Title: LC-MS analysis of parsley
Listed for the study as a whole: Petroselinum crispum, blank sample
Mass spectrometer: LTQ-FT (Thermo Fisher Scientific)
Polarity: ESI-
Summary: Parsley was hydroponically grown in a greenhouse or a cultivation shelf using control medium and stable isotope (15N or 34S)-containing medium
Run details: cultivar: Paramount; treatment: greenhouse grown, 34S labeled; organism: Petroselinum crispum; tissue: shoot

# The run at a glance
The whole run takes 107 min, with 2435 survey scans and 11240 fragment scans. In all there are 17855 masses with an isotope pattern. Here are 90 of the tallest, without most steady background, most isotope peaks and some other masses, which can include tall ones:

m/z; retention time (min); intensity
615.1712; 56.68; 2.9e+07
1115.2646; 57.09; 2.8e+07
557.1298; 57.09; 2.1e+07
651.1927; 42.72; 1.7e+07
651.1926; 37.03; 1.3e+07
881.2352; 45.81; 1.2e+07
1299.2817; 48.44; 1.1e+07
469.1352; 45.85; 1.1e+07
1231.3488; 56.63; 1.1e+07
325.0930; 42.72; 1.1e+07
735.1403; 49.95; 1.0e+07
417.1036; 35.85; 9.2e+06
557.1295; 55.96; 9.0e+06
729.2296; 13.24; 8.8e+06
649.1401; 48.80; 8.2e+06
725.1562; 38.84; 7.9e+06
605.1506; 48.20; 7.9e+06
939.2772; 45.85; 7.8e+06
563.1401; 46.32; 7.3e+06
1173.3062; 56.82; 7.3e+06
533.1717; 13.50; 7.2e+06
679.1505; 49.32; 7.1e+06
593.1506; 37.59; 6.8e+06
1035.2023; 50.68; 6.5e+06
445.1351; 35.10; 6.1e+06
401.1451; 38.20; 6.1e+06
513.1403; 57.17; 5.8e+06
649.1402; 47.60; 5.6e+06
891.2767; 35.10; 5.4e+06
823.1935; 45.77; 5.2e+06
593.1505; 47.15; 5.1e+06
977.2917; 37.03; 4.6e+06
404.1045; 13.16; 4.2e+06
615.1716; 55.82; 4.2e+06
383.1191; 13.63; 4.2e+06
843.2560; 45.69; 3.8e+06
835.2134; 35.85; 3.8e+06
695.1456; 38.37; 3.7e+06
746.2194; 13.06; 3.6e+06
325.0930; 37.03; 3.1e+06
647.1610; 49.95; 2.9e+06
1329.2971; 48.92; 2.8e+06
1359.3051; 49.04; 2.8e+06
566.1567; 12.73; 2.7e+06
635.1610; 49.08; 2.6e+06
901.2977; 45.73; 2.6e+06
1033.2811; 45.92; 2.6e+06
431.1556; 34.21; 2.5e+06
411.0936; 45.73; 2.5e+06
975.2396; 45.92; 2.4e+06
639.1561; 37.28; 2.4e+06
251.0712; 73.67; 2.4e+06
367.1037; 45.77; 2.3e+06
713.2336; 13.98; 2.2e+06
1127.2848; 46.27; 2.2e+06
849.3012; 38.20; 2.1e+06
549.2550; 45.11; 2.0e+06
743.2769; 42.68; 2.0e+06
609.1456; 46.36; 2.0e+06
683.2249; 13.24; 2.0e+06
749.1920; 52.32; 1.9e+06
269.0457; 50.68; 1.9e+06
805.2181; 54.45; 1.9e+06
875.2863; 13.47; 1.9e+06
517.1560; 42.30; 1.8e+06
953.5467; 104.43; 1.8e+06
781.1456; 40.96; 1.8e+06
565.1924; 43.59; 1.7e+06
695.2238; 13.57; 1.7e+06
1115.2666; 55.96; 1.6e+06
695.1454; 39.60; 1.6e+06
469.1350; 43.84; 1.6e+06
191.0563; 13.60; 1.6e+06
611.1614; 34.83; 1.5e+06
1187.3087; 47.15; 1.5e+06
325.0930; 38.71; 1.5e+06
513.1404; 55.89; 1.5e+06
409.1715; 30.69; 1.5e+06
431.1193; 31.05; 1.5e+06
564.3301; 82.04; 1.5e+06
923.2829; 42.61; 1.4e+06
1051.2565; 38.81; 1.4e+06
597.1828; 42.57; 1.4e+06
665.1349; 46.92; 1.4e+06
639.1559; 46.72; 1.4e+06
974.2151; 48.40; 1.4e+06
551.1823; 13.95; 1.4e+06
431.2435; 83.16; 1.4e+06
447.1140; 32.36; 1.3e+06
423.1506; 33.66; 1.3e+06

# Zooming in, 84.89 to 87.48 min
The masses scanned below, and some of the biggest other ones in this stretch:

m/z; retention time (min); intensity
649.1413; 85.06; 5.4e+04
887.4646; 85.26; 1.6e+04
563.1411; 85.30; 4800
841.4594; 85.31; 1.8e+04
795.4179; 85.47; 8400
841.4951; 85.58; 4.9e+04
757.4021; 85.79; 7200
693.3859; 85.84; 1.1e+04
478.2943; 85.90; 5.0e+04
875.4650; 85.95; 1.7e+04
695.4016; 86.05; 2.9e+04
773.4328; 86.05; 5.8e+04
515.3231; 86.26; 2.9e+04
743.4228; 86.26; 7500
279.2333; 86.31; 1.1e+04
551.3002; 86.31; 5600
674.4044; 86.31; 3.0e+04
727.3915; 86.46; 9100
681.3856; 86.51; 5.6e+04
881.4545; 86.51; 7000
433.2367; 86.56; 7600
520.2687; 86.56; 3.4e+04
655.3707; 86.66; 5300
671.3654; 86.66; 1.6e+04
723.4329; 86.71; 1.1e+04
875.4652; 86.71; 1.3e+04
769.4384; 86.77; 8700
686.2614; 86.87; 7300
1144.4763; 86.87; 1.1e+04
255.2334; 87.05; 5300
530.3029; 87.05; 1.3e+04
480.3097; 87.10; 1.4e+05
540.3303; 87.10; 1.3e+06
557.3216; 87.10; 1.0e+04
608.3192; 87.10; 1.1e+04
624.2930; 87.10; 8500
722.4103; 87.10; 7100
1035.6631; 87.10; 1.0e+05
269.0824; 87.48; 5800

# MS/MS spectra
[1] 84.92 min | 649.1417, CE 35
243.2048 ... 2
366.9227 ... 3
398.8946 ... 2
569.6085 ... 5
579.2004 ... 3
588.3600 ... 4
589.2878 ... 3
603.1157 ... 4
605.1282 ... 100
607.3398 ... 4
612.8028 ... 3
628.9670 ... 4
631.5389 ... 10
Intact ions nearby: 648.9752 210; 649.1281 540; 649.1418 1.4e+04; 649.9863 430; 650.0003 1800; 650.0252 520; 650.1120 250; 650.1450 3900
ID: Best ion formula, uncertain: C29H29O17-. A better scan would help confirm this. Some main peaks are unassigned, so the spectrum may be mixed.

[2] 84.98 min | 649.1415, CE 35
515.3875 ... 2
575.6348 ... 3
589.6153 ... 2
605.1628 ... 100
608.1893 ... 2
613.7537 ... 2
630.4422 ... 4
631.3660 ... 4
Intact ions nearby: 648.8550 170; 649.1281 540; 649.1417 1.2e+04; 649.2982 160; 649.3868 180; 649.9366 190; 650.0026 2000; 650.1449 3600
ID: Best ion formula, uncertain: C29H29O17-. A better scan would help confirm this. Some main peaks are unassigned, so the spectrum may be mixed.

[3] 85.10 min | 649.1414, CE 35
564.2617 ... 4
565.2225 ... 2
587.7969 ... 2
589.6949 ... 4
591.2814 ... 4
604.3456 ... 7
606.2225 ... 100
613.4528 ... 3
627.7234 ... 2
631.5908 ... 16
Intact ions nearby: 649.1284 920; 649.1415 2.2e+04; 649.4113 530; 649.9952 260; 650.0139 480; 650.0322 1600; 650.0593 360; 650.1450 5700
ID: Best ion formula, uncertain: C29H29O17-. A better scan would help confirm this. Some main peaks are unassigned, so the spectrum may be mixed.

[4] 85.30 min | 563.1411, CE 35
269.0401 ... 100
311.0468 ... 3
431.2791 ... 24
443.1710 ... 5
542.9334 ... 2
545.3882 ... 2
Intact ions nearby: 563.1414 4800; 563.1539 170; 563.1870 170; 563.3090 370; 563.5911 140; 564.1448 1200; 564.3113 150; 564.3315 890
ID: Ion C26H27O14-, likely [M-H]- of C26H28O14; structure open. Estimated probability 0.93.
Structure candidates for C26H28O14 [M-H]-, most likely first:
Apiin, O=c1cc(-c2ccc(O)cc2)oc2cc(OC3OC(CO)C(O)C(O)C3OC3OCC(O)(CO)C3O)cc(O)c12: 0.28
Ambocin, O=c1c(-c2ccc(O)cc2)coc2cc(OC3OC(COC4OCC(O)(CO)C4O)C(O)C(O)C3O)cc(O)c12: 0.05
something else: 0.67

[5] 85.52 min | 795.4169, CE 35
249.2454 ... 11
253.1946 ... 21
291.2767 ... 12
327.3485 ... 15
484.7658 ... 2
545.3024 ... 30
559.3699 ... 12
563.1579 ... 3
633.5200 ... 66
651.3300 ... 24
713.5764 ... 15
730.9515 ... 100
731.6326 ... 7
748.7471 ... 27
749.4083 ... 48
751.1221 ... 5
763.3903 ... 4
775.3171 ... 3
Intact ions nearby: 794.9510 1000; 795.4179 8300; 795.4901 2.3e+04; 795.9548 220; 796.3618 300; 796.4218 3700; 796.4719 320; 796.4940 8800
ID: Best ion formula, uncertain: C41H63O15-. Some main peaks are unassigned, so the spectrum may be mixed. The spectrum may be mixed.

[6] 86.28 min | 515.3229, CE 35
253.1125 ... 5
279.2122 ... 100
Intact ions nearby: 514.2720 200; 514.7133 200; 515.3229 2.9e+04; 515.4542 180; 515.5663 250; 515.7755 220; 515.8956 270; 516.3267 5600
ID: Best ion formula, uncertain: C27H47O9-. A better scan would help confirm this. Estimated probability 0.84.
Fragment ions:
279.2122: C21H27-

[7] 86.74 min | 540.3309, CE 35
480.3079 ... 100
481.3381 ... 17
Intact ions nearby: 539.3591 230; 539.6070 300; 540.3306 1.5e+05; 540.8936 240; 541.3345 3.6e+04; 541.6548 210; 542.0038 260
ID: Composition C25H51NO9P-; not identified further. Estimated probability 0.99. Class: Glycerophospholipids.
Fragment ions:
480.3079: C23H47NO7P- (C2H4O2 lost)

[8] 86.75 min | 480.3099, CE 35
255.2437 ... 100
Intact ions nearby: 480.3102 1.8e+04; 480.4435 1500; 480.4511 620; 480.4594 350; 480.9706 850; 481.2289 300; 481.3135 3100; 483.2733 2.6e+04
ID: Comes out with scan 7, whose fragments include this mass, so it may be a piece formed before the scan. From this scan alone: Best ion formula, uncertain: C23H47NO7P-. A better scan would help confirm this. Some main peaks are unassigned, so the spectrum may be mixed.

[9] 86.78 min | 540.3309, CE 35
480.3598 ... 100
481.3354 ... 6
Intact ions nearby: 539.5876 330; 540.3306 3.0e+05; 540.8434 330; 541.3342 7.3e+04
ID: Best ion formula, uncertain: C25H51NO9P-. A better scan would help confirm this. Some main peaks are unassigned, so the spectrum may be mixed.

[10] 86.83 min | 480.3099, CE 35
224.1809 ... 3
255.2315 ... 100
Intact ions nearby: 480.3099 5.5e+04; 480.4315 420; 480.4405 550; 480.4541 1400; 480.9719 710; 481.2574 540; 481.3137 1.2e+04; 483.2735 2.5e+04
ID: Appears at about the same time as scan 7, whose fragments include this mass, so it may be a piece formed before the scan. From this scan alone: Best ion formula, uncertain: C23H47NO7P-. A better scan would help confirm this.

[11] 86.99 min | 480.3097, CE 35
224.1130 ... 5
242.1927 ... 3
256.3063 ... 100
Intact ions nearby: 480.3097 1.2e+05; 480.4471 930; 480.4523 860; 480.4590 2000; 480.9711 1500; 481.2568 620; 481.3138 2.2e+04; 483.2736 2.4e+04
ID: This mass peaks at the same time as that of scan 7, whose fragments include this mass, so it may be a piece formed before the scan. From this scan alone: Best ion formula, uncertain: C23H47NO7P-. Some main peaks are unassigned, so the spectrum may be mixed.

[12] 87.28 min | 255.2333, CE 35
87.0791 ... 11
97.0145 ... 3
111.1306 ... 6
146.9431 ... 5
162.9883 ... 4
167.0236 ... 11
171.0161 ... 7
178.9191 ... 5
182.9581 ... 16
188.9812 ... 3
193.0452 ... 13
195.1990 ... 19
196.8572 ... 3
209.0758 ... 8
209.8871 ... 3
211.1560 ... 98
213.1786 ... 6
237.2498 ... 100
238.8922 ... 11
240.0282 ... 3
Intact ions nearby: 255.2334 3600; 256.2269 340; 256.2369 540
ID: Best ion formula, uncertain: C16H31O2-. A better scan would help confirm this. Some main peaks are unassigned, so the spectrum may be mixed.

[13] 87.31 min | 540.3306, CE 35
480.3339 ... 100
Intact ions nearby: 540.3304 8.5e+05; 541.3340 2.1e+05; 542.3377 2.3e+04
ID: Best ion formula, uncertain: C25H51NO9P-. A better scan would help confirm this.

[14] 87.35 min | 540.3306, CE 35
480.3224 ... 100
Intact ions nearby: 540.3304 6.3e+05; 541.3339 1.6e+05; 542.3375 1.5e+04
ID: Best ion formula, uncertain: C25H51NO9P-. A better scan would help confirm this. Estimated probability 0.85.

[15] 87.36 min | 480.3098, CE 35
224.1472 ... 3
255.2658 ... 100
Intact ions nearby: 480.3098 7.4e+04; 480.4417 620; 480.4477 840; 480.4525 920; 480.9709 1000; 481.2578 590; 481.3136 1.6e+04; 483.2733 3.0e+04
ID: This mass peaks at the same time as that of scan 7, which has this ion among its fragments, so it may be a piece broken off in the ion source. Without that clue: Best ion formula, uncertain: C23H47NO7P-. A better scan would help confirm this. Some main peaks are unassigned, so the spectrum may be mixed.

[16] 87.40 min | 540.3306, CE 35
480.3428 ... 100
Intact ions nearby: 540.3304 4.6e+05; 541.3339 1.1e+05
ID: Best ion formula, uncertain: C25H51NO9P-. A better scan would help confirm this.

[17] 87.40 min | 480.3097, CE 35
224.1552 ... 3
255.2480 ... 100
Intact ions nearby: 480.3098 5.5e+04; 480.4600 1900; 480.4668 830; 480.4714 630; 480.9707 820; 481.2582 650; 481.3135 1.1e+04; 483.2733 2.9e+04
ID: This mass peaks at the same time as that of scan 7, whose fragments include this mass, so it may be a piece formed before the scan. Going by this scan only: Best ion formula, uncertain: C23H47NO7P-. A better scan would help confirm this. Some main peaks are unassigned, so the spectrum may be mixed.

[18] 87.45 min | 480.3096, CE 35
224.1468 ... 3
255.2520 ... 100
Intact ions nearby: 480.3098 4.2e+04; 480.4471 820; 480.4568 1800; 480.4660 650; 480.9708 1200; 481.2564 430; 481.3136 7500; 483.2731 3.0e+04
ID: This mass peaks at the same time as that of scan 7, whose fragments include this mass, so it may be a piece broken off in the ion source. Going by this scan only: Best ion formula, uncertain: C23H47NO7P-. Some main peaks are unassigned, so the spectrum may be mixed.

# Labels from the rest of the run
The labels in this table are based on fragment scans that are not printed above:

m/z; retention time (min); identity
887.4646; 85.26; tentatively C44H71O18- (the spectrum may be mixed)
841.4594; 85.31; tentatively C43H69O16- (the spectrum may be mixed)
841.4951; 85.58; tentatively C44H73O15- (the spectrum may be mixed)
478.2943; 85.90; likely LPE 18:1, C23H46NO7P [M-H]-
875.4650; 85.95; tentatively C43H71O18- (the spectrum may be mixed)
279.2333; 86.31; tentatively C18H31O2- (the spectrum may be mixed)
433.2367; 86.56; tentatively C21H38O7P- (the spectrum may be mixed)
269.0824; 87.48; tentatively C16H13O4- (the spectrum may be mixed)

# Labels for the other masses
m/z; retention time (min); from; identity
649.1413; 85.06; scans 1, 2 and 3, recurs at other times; tentatively C29H29O17- (the spectrum may be mixed) (perhaps background, or a peak's tail)
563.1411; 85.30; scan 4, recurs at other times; probably C26H28O14 [M-H]- (perhaps background, or a peak's tail)
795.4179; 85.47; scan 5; tentatively C41H63O15- (the spectrum may be mixed)
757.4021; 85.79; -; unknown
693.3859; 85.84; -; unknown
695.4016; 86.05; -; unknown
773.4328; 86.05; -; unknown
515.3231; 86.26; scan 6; tentatively C27H47O9-
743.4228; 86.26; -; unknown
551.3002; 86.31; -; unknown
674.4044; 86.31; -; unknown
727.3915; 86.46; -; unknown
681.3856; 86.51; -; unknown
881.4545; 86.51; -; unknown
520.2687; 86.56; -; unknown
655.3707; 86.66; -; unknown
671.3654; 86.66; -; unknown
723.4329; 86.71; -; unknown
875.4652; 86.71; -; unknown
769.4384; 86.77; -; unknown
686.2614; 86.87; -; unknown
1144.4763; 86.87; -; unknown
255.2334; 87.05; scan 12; tentatively C16H31O2- (the spectrum may be mixed)
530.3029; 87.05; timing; probably [M+Cl]- of the molecule that gives 540.3303 (C24H50NO7P)
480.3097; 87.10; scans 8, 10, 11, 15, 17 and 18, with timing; C23H47NO7P-, probably an in-source fragment of the molecule that gives 540.3303 (C24H50NO7P)
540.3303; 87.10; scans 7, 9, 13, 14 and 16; C25H51NO9P-, which with 530.3029, 557.3216, 608.3192 and 480.3097 fits [M+HCOO]- of C24H50NO7P
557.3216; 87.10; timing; probably [M+NO3]- of the molecule that gives 540.3303 (C24H50NO7P)
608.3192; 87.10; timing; probably [M+HCOO+HCOONa]- of the molecule that gives 540.3303 (C24H50NO7P)
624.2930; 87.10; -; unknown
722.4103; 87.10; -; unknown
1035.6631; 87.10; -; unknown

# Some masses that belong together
- At 87.10 min, 5 masses probably come from one molecule, C24H50NO7P: 540.3303 [M+HCOO]-, 530.3029 [M+Cl]-, 557.3216 [M+NO3]-, 608.3192 [M+HCOO+HCOONa]- and 480.3097 fragment.